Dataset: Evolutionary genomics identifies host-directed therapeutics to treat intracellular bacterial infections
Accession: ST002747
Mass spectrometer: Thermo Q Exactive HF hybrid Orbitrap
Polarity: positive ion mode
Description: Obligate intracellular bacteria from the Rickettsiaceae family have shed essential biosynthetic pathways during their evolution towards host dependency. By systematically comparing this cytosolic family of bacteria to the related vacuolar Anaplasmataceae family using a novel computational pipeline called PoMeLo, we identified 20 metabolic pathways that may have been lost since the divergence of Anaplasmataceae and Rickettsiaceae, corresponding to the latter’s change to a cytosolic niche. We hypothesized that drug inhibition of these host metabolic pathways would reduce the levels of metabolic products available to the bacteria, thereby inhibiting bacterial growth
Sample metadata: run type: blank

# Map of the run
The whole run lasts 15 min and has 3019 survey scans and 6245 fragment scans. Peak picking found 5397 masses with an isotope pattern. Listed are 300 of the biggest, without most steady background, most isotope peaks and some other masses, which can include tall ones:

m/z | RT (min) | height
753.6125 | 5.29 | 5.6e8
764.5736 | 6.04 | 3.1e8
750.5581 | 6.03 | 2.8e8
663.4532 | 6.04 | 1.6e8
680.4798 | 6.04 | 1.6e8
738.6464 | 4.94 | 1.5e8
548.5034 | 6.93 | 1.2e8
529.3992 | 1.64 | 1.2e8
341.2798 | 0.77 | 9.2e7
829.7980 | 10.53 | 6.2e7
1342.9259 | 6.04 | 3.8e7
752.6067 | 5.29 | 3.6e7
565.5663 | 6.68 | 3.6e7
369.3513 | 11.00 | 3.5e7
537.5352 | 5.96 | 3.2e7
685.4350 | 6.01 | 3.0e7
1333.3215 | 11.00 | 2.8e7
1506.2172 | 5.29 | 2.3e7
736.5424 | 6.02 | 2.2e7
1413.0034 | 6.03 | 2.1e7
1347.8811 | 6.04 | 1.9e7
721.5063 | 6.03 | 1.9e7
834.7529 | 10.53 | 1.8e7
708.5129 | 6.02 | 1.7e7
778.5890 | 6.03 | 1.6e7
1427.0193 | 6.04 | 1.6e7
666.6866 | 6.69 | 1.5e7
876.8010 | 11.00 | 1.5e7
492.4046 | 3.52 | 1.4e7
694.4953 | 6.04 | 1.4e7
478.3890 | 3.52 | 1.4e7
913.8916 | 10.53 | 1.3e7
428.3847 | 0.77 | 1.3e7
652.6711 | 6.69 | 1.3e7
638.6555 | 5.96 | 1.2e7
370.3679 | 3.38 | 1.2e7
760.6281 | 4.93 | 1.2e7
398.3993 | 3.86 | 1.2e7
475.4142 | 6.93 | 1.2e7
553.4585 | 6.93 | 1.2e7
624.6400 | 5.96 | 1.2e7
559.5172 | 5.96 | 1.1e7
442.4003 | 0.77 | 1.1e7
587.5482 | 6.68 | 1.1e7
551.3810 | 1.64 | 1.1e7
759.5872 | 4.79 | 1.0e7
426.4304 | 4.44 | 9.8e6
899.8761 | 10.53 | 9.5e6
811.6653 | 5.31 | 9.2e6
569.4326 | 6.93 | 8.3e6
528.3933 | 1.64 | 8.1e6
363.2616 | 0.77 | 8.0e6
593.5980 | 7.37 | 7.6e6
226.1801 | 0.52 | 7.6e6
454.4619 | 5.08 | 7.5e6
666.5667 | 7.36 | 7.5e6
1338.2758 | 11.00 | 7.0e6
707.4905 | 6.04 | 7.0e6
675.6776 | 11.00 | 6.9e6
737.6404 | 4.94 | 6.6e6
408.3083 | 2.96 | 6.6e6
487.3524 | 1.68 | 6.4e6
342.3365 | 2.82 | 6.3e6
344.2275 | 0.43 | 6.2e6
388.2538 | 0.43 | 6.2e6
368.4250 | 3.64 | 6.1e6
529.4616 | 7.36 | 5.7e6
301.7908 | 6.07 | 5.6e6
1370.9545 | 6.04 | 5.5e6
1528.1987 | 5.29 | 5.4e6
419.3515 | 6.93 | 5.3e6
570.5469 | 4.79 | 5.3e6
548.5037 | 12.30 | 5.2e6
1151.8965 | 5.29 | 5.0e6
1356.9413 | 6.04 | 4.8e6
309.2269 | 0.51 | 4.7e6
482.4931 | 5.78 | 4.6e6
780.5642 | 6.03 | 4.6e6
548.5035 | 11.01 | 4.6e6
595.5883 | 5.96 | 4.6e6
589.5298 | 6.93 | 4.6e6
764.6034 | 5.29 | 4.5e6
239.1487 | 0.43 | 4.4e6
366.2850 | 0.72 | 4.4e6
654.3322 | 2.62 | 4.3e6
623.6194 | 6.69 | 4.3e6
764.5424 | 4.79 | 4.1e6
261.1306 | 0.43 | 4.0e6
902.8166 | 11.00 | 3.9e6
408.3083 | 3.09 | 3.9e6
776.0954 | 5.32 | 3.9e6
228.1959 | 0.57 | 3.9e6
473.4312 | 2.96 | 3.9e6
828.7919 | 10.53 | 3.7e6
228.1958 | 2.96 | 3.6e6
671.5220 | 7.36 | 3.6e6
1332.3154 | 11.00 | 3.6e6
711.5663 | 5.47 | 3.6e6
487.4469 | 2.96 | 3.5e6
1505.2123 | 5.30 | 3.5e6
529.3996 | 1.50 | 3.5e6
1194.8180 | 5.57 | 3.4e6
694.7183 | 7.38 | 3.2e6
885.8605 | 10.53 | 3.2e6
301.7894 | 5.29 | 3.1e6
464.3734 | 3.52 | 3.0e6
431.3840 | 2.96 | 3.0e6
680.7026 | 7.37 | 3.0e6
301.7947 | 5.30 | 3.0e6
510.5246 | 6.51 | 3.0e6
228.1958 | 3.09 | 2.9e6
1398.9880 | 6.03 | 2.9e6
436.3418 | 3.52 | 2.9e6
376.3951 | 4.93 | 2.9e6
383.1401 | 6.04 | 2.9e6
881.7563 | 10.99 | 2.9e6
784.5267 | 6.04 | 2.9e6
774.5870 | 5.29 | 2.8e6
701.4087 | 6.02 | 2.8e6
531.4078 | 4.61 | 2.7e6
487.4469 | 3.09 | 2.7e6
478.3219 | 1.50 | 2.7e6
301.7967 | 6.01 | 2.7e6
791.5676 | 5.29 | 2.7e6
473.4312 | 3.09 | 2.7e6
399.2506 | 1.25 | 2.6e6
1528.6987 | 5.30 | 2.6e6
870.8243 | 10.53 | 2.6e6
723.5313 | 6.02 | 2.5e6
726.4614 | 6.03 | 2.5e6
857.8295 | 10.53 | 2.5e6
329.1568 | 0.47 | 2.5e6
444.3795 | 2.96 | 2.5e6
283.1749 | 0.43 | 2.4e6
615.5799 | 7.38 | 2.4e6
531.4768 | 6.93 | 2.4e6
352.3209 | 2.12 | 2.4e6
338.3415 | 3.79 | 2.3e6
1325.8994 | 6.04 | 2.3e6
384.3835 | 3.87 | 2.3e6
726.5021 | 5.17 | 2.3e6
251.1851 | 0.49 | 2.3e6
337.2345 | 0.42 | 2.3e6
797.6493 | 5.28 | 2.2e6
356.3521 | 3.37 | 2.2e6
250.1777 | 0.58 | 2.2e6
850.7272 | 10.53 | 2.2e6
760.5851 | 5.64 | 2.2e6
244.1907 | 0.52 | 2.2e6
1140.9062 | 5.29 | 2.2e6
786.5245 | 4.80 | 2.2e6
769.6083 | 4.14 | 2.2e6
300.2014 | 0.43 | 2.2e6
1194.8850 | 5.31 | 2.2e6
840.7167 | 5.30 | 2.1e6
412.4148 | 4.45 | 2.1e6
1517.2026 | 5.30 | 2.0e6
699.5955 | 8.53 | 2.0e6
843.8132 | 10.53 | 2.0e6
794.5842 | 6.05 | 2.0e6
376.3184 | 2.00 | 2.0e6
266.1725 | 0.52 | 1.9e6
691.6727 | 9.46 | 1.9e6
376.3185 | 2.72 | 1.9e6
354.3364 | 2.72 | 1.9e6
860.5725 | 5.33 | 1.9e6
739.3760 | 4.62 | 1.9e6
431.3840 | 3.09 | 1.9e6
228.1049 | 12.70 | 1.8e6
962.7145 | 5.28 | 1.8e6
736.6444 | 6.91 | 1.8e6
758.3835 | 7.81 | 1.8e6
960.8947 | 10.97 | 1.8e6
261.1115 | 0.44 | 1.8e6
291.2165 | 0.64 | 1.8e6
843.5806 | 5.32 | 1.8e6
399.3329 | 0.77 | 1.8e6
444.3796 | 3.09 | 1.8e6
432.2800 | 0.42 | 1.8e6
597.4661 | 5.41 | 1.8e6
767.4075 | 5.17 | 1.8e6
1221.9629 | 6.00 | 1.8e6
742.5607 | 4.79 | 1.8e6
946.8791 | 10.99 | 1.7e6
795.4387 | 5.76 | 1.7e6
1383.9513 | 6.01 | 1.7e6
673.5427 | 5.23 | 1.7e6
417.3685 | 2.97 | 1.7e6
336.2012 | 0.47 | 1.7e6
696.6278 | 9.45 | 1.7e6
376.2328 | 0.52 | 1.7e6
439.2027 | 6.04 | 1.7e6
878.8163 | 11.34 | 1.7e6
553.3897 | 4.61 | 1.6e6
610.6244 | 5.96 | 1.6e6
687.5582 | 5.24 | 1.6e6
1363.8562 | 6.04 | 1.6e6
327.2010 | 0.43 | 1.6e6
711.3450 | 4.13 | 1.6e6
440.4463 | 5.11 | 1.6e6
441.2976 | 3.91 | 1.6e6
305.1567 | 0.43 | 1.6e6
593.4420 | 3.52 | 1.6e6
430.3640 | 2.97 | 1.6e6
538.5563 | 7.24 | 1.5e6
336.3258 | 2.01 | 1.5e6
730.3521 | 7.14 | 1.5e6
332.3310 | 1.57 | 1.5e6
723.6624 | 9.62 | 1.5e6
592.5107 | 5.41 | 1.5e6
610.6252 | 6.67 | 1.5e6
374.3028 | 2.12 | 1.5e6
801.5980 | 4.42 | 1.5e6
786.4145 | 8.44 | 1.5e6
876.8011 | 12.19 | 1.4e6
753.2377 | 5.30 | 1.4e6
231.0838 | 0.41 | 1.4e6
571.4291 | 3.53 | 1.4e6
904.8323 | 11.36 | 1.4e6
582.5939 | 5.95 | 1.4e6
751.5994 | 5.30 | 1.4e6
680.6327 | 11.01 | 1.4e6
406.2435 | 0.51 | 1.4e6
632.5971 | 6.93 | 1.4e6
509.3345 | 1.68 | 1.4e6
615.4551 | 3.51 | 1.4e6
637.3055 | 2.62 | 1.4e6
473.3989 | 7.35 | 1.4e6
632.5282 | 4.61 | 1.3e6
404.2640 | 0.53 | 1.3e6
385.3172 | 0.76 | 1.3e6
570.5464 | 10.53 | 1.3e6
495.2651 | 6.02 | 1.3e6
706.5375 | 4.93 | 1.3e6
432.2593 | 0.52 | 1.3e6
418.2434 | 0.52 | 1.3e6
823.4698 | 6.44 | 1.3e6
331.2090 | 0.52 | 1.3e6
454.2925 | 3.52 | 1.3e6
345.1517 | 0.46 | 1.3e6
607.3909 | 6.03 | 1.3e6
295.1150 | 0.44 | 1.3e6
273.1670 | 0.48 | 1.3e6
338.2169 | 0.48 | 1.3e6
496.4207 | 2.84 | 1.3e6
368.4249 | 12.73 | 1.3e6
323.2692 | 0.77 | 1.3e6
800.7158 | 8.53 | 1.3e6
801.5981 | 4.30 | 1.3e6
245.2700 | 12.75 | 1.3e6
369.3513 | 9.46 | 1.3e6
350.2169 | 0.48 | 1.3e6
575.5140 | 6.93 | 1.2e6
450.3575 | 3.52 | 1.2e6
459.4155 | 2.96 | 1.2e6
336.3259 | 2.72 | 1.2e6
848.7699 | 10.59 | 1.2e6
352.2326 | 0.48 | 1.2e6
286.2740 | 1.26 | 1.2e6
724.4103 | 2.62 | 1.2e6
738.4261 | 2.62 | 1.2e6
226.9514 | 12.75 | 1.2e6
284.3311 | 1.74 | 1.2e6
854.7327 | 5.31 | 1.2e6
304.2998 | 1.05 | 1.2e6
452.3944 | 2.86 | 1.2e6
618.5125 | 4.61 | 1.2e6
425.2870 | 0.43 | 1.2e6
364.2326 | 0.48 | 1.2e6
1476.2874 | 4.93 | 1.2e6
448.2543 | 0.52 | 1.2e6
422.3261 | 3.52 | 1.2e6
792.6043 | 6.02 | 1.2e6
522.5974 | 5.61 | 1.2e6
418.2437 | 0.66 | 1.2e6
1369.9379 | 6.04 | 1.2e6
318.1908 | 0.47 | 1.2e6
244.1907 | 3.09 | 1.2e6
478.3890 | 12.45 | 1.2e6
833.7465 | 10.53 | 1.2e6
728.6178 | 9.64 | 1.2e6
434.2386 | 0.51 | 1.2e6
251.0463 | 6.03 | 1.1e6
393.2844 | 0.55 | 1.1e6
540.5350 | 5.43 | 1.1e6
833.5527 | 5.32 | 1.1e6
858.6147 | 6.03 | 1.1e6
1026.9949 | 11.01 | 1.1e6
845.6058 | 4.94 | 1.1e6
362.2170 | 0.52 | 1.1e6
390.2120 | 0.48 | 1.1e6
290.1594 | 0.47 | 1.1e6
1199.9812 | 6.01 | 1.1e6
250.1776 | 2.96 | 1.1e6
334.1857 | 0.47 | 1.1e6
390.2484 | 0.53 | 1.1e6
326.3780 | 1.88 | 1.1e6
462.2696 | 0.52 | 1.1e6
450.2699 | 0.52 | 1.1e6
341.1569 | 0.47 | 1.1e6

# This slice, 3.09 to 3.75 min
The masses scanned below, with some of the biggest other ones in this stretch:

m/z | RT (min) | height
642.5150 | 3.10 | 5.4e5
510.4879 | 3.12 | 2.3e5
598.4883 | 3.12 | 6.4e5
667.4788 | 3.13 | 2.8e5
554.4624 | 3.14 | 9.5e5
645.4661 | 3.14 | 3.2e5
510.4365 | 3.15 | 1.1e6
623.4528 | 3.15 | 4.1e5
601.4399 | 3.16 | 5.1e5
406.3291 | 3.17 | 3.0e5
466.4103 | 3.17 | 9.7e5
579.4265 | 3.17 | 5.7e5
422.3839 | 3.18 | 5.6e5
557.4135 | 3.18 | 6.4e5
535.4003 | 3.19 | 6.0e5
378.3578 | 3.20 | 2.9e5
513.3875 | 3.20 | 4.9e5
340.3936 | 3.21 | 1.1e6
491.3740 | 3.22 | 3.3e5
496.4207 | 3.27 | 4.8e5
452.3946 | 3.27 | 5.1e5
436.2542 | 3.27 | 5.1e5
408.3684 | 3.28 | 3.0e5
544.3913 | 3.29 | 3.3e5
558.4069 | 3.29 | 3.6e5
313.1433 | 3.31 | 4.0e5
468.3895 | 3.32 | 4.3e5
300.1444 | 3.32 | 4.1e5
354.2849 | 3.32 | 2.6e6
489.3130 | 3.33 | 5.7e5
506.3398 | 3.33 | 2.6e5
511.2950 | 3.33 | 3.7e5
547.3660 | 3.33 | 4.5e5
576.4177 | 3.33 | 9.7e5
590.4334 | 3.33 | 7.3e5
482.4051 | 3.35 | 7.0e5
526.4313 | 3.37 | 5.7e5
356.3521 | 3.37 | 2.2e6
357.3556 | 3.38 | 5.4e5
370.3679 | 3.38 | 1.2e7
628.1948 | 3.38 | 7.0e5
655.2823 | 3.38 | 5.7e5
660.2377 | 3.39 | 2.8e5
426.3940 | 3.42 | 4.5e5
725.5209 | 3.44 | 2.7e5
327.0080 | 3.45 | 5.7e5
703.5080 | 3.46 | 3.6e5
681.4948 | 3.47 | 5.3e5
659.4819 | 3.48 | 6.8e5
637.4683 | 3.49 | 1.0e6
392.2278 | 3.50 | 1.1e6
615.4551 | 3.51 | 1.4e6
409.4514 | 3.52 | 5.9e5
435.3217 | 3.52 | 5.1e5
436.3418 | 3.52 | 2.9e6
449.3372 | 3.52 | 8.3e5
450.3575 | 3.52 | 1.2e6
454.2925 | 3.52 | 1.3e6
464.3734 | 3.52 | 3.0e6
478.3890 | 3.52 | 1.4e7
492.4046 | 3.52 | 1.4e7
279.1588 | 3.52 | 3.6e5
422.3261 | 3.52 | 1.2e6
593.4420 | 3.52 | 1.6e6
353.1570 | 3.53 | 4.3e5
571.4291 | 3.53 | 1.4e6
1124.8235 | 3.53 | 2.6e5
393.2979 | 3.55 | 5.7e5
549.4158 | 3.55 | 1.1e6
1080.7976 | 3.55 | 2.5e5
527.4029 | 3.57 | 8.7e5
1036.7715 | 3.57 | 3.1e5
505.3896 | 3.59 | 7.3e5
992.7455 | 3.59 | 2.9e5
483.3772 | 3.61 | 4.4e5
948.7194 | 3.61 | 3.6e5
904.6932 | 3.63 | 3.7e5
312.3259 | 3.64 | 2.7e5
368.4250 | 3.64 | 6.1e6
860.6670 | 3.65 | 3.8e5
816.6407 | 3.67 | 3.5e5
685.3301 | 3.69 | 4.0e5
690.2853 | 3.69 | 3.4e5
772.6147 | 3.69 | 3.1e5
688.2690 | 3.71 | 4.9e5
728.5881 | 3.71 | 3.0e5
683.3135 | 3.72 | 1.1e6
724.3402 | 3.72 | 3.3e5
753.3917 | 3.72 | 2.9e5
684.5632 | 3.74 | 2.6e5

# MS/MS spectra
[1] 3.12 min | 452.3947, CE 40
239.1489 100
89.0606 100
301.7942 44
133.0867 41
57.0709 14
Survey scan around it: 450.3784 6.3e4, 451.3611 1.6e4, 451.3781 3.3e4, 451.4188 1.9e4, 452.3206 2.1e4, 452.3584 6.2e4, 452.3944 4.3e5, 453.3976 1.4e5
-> The ion is C24H54NO6+. Class: Organooxygen compounds.
Peak assignments:
57.0709 C4H9+

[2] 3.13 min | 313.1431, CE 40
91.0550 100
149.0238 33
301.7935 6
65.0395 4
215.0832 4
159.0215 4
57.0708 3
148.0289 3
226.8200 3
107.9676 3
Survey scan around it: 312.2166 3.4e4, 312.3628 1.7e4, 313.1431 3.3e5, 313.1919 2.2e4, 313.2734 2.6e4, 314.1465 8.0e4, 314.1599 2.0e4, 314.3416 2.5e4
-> [M+H]+ of C19H20O4; probably Benzyl butyl phthalate, CCCCOC(=O)c1ccccc1C(=O)OCc1ccccc1 or a near isomer.
Peak assignments:
91.0550 C7H7+
149.0238 C8H5O3+

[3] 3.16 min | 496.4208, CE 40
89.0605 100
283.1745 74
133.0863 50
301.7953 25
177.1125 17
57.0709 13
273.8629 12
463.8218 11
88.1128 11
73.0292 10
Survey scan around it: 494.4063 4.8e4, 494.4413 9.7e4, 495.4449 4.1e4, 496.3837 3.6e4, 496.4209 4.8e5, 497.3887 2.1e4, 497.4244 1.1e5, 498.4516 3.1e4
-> C26H58NO7+; most likely C26H54O7 as [M+NH4]+. No structure assigned.
Peak assignments:
57.0709 C4H9+
73.0292 C3H5O2+

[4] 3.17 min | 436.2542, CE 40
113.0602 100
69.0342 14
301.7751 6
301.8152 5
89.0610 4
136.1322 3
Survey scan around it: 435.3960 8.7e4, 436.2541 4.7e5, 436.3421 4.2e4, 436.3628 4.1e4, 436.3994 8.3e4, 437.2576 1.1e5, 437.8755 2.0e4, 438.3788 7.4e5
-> [M+NH4]+ of C20H34O9; best candidate, uncertain: C=C(C)C(=O)OCCOCCOCCOCCOCCOCCOC(=O)C(=C)C. Class: Carboxylic acids and derivatives.
Peak assignments:
69.0342 C4H5O+
113.0602 C6H9O2+
Ranked candidates for C20H34O9 [M+NH4]+:
C=C(C)C(=O)OCCOCCOCCOCCOCCOCCOC(=O)C(=C)C: 68%
other: 32%

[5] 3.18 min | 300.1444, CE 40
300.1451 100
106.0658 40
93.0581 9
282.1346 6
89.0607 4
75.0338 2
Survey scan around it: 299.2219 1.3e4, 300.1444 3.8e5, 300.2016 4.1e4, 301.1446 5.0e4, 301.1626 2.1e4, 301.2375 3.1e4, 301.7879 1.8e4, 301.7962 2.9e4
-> Level 4: C14H21NO6 | [M+H]+.
Peak assignments:
89.0607 C4H9O2+
93.0581 C6H7N+•
106.0658 C7H8N+
282.1346 C14H20NO5+ (loss of H2O)
300.1451 C14H22NO6+ (precursor)

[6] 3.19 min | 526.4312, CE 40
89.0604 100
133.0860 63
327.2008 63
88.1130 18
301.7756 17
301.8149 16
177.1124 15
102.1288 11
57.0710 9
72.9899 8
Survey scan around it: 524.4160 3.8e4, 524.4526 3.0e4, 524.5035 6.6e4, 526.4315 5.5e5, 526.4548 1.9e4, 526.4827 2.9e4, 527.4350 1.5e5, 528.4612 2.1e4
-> C27H60NO8+; most likely C27H56O8 as [M+NH4]+. No structure assigned. Class: Organooxygen compounds.
Peak assignments:
57.0710 C4H9+
Ranked candidates for C27H56O8 [M+NH4]+:
CCCCCCCCCCCCCOCCOCCOCCOCCOCCOCCOCCO: 26%
CCCCCCCCCCCC(C)OCCOCCOCCOCCOCCOCCOCCO (in silico): 6%
other: 68%

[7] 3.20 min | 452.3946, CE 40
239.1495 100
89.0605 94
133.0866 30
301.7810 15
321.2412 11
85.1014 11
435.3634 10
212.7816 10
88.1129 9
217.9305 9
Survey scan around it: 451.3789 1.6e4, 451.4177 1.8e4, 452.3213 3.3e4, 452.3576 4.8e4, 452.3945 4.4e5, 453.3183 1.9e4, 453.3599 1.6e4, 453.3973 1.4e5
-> [M+NH4]+ of C24H50O6; probably CCCCCCCCCCCCCCOCCOCCOCCOCCOCCO or a near isomer. Class: Organooxygen compounds.
Peak assignments:
85.1014 C6H13+
239.1495 C10H23O6+

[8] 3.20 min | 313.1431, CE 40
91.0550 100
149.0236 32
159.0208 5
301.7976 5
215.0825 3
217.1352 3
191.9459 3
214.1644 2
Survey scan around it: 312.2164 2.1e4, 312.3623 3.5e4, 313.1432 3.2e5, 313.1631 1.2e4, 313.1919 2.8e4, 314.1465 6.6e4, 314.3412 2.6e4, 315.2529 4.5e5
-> [M+H]+ of C19H20O4; probably Benzyl butyl phthalate, CCCCOC(=O)c1ccccc1C(=O)OCc1ccccc1 or a near isomer. Class: Benzene and substituted derivatives.
Peak assignments:
91.0550 C7H7+
149.0236 C8H5O3+

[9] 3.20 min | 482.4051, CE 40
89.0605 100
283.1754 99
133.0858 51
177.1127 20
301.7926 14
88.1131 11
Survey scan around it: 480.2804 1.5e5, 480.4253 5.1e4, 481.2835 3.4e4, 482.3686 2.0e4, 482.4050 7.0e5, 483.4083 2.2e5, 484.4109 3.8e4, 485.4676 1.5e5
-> C25H56NO7+; most likely C25H52O7 as [M+NH4]+. No structure assigned. Class: Organooxygen compounds.
Ranked candidates for C25H52O7 [M+NH4]+:
CCCCCCCCCCCCCOCCOCCOCCOCCOCCOCCO: 28%
CCCCCCCCCCCC(C)OCCOCCOCCOCCOCCOCCO (in silico): 6%
other: 66%

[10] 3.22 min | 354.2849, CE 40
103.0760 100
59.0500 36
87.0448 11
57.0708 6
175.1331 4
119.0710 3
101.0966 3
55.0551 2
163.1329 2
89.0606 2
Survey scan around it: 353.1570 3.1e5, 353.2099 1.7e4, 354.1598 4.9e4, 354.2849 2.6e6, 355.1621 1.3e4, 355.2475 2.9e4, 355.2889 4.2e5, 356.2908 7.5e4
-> C17H40NO6+; most likely C17H36O6 as [M+NH4]+. No structure assigned. Class: Organooxygen compounds.
Peak assignments:
57.0708 C4H9+
59.0500 C3H7O+
87.0448 C4H7O2+
103.0760 C5H11O2+
Ranked candidates for C17H36O6 [M+NH4]+:
CCCCOCCOCCOCOCCOCCOCCCC: 38%
other: 62%

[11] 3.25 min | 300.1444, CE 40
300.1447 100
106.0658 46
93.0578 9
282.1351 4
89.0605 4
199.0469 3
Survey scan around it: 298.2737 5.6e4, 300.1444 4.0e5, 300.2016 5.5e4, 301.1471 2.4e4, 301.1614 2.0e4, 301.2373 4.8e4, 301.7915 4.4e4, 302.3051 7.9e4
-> C14H22NO6+ fits the precursor's mass; [M+H]+ of C14H21NO6. Structure not assigned.
Peak assignments:
89.0605 C4H9O2+
93.0578 C6H7N+•
106.0658 C7H8N+
282.1351 C14H20NO5+ (loss of H2O)
300.1447 C14H22NO6+ (precursor)

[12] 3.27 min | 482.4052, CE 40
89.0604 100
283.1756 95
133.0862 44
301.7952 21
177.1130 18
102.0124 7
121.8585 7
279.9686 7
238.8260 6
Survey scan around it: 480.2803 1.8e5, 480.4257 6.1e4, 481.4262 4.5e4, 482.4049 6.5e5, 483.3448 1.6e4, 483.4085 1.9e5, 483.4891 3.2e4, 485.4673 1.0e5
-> C25H56NO7+; most likely C25H52O7 as [M+NH4]+. No structure assigned. Class: Organooxygen compounds.
Ranked candidates for C25H52O7 [M+NH4]+:
CCCCCCCCCCCCCOCCOCCOCCOCCOCCOCCO: 28%
CCCCCCCCCCCC(C)OCCOCCOCCOCCOCCOCCO (in silico): 6%
other: 66%

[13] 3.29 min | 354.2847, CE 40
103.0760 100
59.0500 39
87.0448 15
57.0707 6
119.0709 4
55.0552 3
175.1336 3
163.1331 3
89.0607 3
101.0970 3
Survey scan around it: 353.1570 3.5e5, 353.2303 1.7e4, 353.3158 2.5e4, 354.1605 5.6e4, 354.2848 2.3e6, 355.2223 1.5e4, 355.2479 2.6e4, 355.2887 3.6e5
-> C17H40NO6+; most likely C17H36O6 as [M+NH4]+. No structure assigned. Class: Organooxygen compounds.
Peak assignments:
57.0707 C4H9+
59.0500 C3H7O+
87.0448 C4H7O2+
103.0760 C5H11O2+
Ranked candidates for C17H36O6 [M+NH4]+:
CCCCOCCOCCOCOCCOCCOCCCC: 38%
other: 62%

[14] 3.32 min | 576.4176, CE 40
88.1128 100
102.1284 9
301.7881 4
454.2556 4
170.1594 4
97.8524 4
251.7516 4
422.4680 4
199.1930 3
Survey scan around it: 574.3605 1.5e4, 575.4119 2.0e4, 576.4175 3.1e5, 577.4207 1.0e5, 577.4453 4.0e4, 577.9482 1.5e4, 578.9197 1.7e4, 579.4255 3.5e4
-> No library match. No confident formula. Small ions: 102.1284 C6H16N+, 88.1128 C5H14N+.

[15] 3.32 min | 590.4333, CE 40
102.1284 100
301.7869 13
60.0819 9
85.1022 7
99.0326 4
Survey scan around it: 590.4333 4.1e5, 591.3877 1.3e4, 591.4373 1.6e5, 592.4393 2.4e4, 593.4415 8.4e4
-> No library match. Tentative formulas, best first: C35H61NO4P+ 0.16. Small ions: 102.1284 C6H16N+, 85.1022 C6H13+.

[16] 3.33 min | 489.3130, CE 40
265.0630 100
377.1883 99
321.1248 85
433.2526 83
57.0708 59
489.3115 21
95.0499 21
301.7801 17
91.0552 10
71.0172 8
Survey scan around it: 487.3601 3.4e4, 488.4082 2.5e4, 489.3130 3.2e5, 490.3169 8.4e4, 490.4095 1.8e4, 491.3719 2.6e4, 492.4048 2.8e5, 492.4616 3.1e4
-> C29H46O4P+; most likely C29H45O4P as [M+H]+. No structure assigned. Class: Organic phosphoric acids and derivatives.
Peak assignments:
57.0708 C4H9+
91.0552 C7H7+
95.0499 C6H7O+
265.0630 C13H14O4P+
433.2526 C25H38O4P+ (loss of C4H8)
489.3115 C29H46O4P+ (precursor)

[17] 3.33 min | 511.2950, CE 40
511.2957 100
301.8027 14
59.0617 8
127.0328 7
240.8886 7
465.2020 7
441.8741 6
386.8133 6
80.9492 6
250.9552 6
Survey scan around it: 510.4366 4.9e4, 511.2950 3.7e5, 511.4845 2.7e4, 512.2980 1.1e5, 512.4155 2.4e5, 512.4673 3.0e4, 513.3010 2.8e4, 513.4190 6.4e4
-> Elutes with scan 16, and the two masses fit one molecule, C29H45O4P, as [M+H]+ there and [M+Na]+ here. So this ion is probably C29H45NaO4P+.

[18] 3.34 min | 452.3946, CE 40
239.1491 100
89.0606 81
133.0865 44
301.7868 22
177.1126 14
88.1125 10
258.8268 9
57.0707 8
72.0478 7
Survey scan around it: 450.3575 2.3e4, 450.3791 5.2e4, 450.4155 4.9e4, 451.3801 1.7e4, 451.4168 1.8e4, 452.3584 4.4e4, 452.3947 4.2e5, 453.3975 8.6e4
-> The ion is C24H54NO6+. Class: Organooxygen compounds.
Peak assignments:
57.0707 C4H9+

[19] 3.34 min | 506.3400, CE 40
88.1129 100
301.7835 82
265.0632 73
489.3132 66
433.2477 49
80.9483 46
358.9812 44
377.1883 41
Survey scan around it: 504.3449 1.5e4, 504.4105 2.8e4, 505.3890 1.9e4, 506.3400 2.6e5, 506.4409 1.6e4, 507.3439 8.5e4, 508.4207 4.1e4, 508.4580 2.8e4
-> Elutes with scan 16, and together they fit one molecule, C29H45O4P, as [M+H]+ there and [M+NH4]+ here. The ion is then C29H49NO4P+.

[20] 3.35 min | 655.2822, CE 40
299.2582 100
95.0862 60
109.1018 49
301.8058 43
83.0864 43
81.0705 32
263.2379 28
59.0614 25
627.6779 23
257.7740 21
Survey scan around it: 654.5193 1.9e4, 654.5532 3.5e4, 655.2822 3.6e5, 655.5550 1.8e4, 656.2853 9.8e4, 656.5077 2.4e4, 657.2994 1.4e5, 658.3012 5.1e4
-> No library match. No confident formula. Small ions: 109.1018 C8H13+, 95.0862 C7H11+, 83.0864 C6H11+, 81.0705 C6H9+.

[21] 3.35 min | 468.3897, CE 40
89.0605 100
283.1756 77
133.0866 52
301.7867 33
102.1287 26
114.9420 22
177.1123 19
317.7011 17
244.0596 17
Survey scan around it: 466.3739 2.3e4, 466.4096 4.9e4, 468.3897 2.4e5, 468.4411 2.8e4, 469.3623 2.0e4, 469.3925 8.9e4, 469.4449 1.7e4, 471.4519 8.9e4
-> Ion formula probably C24H54NO7+. Class: Organooxygen compounds.

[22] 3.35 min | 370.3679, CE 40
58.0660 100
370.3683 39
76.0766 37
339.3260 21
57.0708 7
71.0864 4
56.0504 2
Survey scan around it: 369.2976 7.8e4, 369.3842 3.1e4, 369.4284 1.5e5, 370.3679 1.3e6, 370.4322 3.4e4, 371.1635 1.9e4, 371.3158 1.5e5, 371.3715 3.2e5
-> Level 3: related to the [M+H]+ ion of GABA-C20:0, CCCCCCCCCCCCCCCCCCCC(=O)NCCCC(=O)O, with -CO (-27.9949 Da). (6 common, 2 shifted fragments) So [M+H]+ of C23H47NO2. The scaffold is a hypothesis.
Peak assignments:
57.0708 C4H9+
58.0660 C3H8N+
71.0864 C5H11+
76.0766 C3H10NO+
370.3683 C23H48NO2+ (precursor)

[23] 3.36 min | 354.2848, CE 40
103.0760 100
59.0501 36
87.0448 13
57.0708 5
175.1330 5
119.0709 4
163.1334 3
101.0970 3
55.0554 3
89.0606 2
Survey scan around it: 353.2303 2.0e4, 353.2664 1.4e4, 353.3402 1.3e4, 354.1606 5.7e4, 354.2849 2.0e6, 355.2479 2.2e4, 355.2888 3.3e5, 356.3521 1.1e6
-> C17H40NO6+; most likely C17H36O6 as [M+NH4]+. No structure assigned. Class: Organooxygen compounds.
Peak assignments:
57.0708 C4H9+
59.0501 C3H7O+
87.0448 C4H7O2+
103.0760 C5H11O2+
175.1330 C9H19O3+
Ranked candidates for C17H36O6 [M+NH4]+:
CCCCOCCOCCOCOCCOCCOCCCC: 38%
other: 62%

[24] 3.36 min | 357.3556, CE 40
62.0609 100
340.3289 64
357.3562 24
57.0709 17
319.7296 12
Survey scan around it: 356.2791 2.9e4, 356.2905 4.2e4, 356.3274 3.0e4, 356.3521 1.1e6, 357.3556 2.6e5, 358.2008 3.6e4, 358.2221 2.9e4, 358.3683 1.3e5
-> [M+H]+ of C22H45NO2; probably Arachidoyl Ethanolamide, CCCCCCCCCCCCCCCCCCCC(=O)NCCO or a near isomer. Class: Organonitrogen compounds. The selected precursor is its M+1 isotope peak.

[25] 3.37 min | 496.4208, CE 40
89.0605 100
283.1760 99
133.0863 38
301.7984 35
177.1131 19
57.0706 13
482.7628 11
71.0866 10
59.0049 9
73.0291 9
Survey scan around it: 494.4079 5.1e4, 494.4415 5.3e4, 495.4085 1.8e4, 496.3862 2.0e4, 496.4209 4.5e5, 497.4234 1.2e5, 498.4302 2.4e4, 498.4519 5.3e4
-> C26H58NO7+; most likely C26H54O7 as [M+NH4]+. No structure assigned.
Peak assignments:
57.0706 C4H9+
71.0866 C5H11+
73.0291 C3H5O2+
283.1760 C12H27O7+

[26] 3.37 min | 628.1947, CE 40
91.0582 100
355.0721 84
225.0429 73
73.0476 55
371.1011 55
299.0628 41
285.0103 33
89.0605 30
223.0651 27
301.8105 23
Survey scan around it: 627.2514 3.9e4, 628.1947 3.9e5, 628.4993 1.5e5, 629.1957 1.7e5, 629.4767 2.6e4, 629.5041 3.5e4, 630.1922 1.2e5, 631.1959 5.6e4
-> Reads as siloxane background ion.

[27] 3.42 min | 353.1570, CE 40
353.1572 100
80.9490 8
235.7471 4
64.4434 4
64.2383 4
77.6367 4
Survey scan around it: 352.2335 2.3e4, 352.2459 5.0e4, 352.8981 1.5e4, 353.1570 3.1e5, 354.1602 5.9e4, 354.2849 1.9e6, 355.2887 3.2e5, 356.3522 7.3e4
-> Ion formula probably C16H26NaO7+. This ion alone may not settle the call.

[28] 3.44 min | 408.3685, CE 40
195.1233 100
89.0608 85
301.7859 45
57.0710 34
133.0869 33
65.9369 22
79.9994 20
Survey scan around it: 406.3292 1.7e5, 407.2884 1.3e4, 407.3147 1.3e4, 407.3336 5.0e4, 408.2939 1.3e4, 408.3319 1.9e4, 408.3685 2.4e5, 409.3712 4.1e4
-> C22H50NO5+; most likely C22H46O5 as [M+NH4]+. No structure assigned. Class: Organooxygen compounds.
Peak assignments:
57.0710 C4H9+
195.1233 C8H19O5+
Ranked candidates for C22H46O5 [M+NH4]+:
2-[2-[2-(2-tetradecoxyethoxy)ethoxy]ethoxy]ethanol, CCCCCCCCCCCCCCOCCOCCOCCOCCO: 29%
CCCCCCCCCCCCC(C)OCCOCCOCCOCCO (in silico): 3%
other: 68%

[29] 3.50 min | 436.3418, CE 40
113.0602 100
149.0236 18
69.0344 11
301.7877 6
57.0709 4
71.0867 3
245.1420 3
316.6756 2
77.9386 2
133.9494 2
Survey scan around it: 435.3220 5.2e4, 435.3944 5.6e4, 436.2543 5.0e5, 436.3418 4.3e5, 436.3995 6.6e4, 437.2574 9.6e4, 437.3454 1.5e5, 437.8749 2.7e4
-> C26H46NO4+; most likely C26H42O4 as [M+NH4]+. No structure assigned. The spectrum may be mixed.
Peak assignments:
69.0344 C4H5O+
113.0602 C6H9O2+
149.0236 C8H5O3+

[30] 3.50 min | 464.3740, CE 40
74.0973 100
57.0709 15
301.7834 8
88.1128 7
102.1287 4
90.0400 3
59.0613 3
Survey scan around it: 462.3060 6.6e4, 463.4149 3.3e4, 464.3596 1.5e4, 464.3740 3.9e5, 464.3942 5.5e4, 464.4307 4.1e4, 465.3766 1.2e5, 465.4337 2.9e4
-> Ion formula probably C28H50NO4+.
Peak assignments:
57.0709 C4H9+
74.0973 C4H12N+
88.1128 C5H14N+

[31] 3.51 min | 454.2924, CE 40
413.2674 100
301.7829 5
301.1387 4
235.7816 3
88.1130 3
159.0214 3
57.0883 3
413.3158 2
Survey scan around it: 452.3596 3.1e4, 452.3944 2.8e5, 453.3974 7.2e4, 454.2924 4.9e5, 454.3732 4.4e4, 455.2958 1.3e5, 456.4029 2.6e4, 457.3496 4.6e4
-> The ion is C26H41NNaO4+. This ion alone may not settle the call.
Peak assignments:
413.2674 C24H38NaO4+ (loss of C2H3N)

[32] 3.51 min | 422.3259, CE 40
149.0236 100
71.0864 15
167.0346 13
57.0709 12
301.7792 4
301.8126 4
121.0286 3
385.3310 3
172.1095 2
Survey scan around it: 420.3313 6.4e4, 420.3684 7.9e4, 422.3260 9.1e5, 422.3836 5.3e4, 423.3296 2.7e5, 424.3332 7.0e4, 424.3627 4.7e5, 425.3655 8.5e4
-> C25H44NO4+; most likely C25H40O4 as [M+NH4]+. No structure assigned. Class: Benzene and substituted derivatives.
Peak assignments:
57.0709 C4H9+
71.0864 C5H11+
149.0236 C8H5O3+
167.0346 C8H7O4+

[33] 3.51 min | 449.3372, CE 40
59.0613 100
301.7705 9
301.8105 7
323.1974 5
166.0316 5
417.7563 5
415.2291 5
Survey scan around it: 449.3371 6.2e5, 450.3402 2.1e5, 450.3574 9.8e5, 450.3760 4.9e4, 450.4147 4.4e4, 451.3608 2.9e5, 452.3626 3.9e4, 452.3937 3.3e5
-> Ion formula probably C26H45N2O4+.
Peak assignments:
59.0613 C2H7N2+
323.1974 C17H27N2O4+
Ranked candidates for C26H41NO4 [M+NH4]+:
CC(CCC(=O)NCC(=O)O)C1CCC2C3CC=C4CC(O)CCC4(C)C3CCC12C: 20%
other: 80%

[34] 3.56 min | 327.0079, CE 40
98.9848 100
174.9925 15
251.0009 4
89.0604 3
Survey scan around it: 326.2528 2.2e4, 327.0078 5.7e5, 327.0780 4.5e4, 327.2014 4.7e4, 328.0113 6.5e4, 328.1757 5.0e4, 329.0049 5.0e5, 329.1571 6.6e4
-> The ion is C9H19Cl3O4P+. Class: Organic phosphoric acids and derivatives.
Ranked candidates for C9H18Cl3O4P [M+H]+:
Tris(1-chloro-2-propyl)phosphate, CC(CCl)OP(=O)(OC(C)CCl)OC(C)CCl: 28%
bis(1-chloropropan-2-yl) 2-chloropropyl phosphate, CC(Cl)COP(=O)(OC(C)CCl)OC(C)CCl: 5%
Tris(2-chloropropyl) phosphate, CC(Cl)COP(=O)(OCC(C)Cl)OCC(C)Cl: 4%
other: 63%

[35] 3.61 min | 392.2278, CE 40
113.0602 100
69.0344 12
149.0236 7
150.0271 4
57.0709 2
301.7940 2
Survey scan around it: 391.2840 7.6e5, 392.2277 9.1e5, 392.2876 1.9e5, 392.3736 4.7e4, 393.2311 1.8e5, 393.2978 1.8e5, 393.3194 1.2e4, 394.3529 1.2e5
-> [M+NH4]+ of C18H30O8; best candidate, uncertain: C=C(C)C(=O)OCCOCCOCCOCCOCCOC(=O)C(=C)C.
Peak assignments:
69.0344 C4H5O+
113.0602 C6H9O2+
149.0236 C8H5O3+
Ranked candidates for C18H30O8 [M+NH4]+:
C=C(C)C(=O)OCCOCCOCCOCCOCCOC(=O)C(=C)C: 69%
other: 31%

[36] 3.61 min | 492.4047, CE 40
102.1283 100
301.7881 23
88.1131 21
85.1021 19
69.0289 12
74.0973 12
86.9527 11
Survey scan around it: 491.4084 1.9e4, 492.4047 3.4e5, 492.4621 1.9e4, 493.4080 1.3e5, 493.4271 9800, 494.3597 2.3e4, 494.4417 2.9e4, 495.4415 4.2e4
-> Ion formula probably C30H54NO4+.
Peak assignments:
85.1021 C6H13+

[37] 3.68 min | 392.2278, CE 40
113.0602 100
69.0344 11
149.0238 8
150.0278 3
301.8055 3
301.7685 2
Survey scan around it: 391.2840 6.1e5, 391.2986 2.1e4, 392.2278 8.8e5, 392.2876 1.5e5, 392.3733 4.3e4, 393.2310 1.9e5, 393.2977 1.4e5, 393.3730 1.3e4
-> [M+NH4]+ of C18H30O8; best candidate, uncertain: C=C(C)C(=O)OCCOCCOCCOCCOCCOC(=O)C(=C)C.
Peak assignments:
69.0344 C4H5O+
113.0602 C6H9O2+
149.0238 C8H5O3+
Ranked candidates for C18H30O8 [M+NH4]+:
C=C(C)C(=O)OCCOCCOCCOCCOCCOC(=O)C(=C)C: 68%
other: 32%

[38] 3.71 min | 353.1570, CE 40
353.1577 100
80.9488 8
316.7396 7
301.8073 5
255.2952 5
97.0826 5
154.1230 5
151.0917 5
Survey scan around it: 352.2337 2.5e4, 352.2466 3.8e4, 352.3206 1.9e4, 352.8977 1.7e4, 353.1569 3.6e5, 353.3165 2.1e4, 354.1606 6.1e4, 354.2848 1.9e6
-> Ion formula probably C16H26NaO7+. This ion alone may not settle the call.

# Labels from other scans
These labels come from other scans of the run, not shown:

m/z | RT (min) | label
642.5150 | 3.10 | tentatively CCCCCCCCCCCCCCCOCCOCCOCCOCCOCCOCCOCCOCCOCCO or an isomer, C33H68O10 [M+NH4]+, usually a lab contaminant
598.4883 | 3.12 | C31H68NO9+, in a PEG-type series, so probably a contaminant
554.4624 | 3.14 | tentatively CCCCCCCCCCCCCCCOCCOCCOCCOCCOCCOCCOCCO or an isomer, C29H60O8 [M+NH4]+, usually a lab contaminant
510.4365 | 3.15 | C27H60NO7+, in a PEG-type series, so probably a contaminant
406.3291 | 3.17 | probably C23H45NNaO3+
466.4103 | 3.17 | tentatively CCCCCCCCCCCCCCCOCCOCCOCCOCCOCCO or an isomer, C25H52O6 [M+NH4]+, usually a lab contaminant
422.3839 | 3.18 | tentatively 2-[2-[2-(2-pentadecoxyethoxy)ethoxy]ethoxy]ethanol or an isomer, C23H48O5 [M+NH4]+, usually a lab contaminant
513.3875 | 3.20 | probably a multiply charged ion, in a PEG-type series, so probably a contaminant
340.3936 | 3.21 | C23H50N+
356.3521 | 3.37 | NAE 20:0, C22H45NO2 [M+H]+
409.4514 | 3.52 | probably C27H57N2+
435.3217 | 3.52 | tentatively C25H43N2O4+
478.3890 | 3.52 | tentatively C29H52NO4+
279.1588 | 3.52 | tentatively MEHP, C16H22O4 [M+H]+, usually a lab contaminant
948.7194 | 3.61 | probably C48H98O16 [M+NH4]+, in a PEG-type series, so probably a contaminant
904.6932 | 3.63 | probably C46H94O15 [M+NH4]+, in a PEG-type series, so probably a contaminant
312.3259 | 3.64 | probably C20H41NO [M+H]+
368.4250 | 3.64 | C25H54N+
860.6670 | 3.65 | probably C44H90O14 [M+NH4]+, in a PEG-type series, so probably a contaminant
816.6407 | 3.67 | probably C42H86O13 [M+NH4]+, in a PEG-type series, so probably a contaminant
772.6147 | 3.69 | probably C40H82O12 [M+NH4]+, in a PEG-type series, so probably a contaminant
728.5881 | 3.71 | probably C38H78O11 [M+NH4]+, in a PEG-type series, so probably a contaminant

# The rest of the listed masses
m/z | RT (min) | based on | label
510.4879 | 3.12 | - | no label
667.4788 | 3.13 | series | likely an ethoxylated polymer, in a series 44.026 Da apart in neutral mass
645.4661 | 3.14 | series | likely an ethoxylated polymer, in a series 44.026 Da apart in neutral mass
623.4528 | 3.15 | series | likely an ethoxylated polymer, in a series 44.026 Da apart in neutral mass
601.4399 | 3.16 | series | likely an ethoxylated polymer, in a series 44.026 Da apart in neutral mass
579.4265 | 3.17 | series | likely an ethoxylated polymer, in a series 44.026 Da apart in neutral mass
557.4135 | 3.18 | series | likely an ethoxylated polymer, in a series 44.026 Da apart in neutral mass
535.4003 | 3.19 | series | likely an ethoxylated polymer, in a series 44.026 Da apart in neutral mass
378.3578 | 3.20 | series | likely an ethoxylated polymer, in a series 44.026 Da apart in neutral mass
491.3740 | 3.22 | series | likely an ethoxylated polymer, in a series 44.026 Da apart in neutral mass
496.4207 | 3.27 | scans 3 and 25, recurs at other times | probably C26H54O7 [M+NH4]+ (perhaps background, or a peak's tail)
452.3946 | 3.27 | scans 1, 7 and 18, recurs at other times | likely CCCCCCCCCCCCCCOCCOCCOCCOCCOCCO or an isomer, C24H50O6 [M+NH4]+, usually a lab contaminant (perhaps background, or a peak's tail)
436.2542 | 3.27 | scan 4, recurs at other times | tentatively C=C(C)C(=O)OCCOCCOCCOCCOCCOCCOC(=O)C(=C)C, C20H34O9 [M+NH4]+, usually a lab contaminant (perhaps background, or a peak's tail)
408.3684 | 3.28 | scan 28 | probably C22H46O5 [M+NH4]+
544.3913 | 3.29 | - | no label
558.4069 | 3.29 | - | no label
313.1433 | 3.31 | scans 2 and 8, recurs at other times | likely Benzyl butyl phthalate or an isomer, C19H20O4 [M+H]+, usually a lab contaminant (perhaps background, or a peak's tail)
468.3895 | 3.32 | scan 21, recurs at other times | tentatively C24H54NO7+ (perhaps background, or a peak's tail)
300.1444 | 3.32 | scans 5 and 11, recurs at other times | probably C14H21NO6 [M+H]+ (perhaps background, or a peak's tail)
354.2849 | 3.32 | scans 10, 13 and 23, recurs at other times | probably C17H36O6 [M+NH4]+ (perhaps background, or a peak's tail)
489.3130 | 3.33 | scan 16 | probably C29H45O4P [M+H]+
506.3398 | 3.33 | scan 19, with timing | probably [M+NH4]+ of the molecule that gives 489.3130 (C29H45O4P)
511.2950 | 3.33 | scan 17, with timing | probably [M+Na]+ of the molecule that gives 489.3130 (C29H45O4P)
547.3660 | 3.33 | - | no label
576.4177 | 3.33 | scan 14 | no label
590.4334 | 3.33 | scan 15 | no label
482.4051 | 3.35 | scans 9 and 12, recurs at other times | probably C25H52O7 [M+NH4]+ (perhaps background, or a peak's tail)
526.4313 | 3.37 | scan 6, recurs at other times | probably C27H56O8 [M+NH4]+ (perhaps background, or a peak's tail)
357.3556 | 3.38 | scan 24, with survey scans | probably an isotope peak of 356.3521
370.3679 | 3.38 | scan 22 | probably C23H47NO2 [M+H]+
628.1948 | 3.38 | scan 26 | probably a siloxane background ion
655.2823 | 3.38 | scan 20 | no label
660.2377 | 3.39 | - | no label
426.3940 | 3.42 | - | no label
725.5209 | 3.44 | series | likely an ethoxylated polymer, in a series 44.026 Da apart in neutral mass
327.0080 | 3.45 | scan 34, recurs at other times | C9H19Cl3O4P+ (perhaps background, or a peak's tail)
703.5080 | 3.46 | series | likely an ethoxylated polymer, in a series 44.026 Da apart in neutral mass
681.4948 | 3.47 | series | likely an ethoxylated polymer, in a series 44.026 Da apart in neutral mass
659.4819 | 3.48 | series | likely an ethoxylated polymer, in a series 44.026 Da apart in neutral mass
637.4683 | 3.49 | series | likely an ethoxylated polymer, in a series 44.026 Da apart in neutral mass
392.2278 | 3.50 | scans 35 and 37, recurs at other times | tentatively C=C(C)C(=O)OCCOCCOCCOCCOCCOC(=O)C(=C)C, C18H30O8 [M+NH4]+, usually a lab contaminant (perhaps background, or a peak's tail)
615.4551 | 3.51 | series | likely an ethoxylated polymer, in a series 44.026 Da apart in neutral mass
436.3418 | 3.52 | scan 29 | probably C26H42O4 [M+NH4]+ (the spectrum may be mixed)
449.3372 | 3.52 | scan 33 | tentatively C26H45N2O4+
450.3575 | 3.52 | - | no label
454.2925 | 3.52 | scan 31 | probably C26H41NNaO4+
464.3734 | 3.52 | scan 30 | tentatively C28H50NO4+
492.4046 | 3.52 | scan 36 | tentatively C30H54NO4+
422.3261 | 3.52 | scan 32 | probably C25H40O4 [M+NH4]+
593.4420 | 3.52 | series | likely an ethoxylated polymer, in a series 44.026 Da apart in neutral mass
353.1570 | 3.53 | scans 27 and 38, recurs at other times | tentatively C16H26NaO7+ (perhaps background, or a peak's tail)
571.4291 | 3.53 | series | likely an ethoxylated polymer, in a series 44.026 Da apart in neutral mass
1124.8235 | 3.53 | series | likely an ethoxylated polymer, in a series 44.026 Da apart in neutral mass
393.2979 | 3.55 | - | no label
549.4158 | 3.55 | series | likely an ethoxylated polymer, in a series 44.026 Da apart in neutral mass
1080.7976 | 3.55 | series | likely an ethoxylated polymer, in a series 44.026 Da apart in neutral mass
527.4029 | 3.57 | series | likely an ethoxylated polymer, in a series 44.026 Da apart in neutral mass
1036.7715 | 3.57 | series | likely an ethoxylated polymer, in a series 44.026 Da apart in neutral mass
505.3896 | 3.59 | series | likely an ethoxylated polymer, in a series 44.026 Da apart in neutral mass
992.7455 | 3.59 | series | likely an ethoxylated polymer, in a series 44.026 Da apart in neutral mass
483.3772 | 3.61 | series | likely an ethoxylated polymer, in a series 44.026 Da apart in neutral mass
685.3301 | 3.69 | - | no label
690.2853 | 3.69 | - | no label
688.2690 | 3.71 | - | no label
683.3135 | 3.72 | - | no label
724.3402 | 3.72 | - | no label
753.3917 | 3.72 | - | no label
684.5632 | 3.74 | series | likely an ethoxylated polymer, in a series 44.026 Da apart in neutral mass

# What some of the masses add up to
- At 3.33 min, 3 masses probably come from one molecule, C29H45O4P: 489.3130 [M+H]+, 511.2950 [M+Na]+ and 506.3398 [M+NH4]+.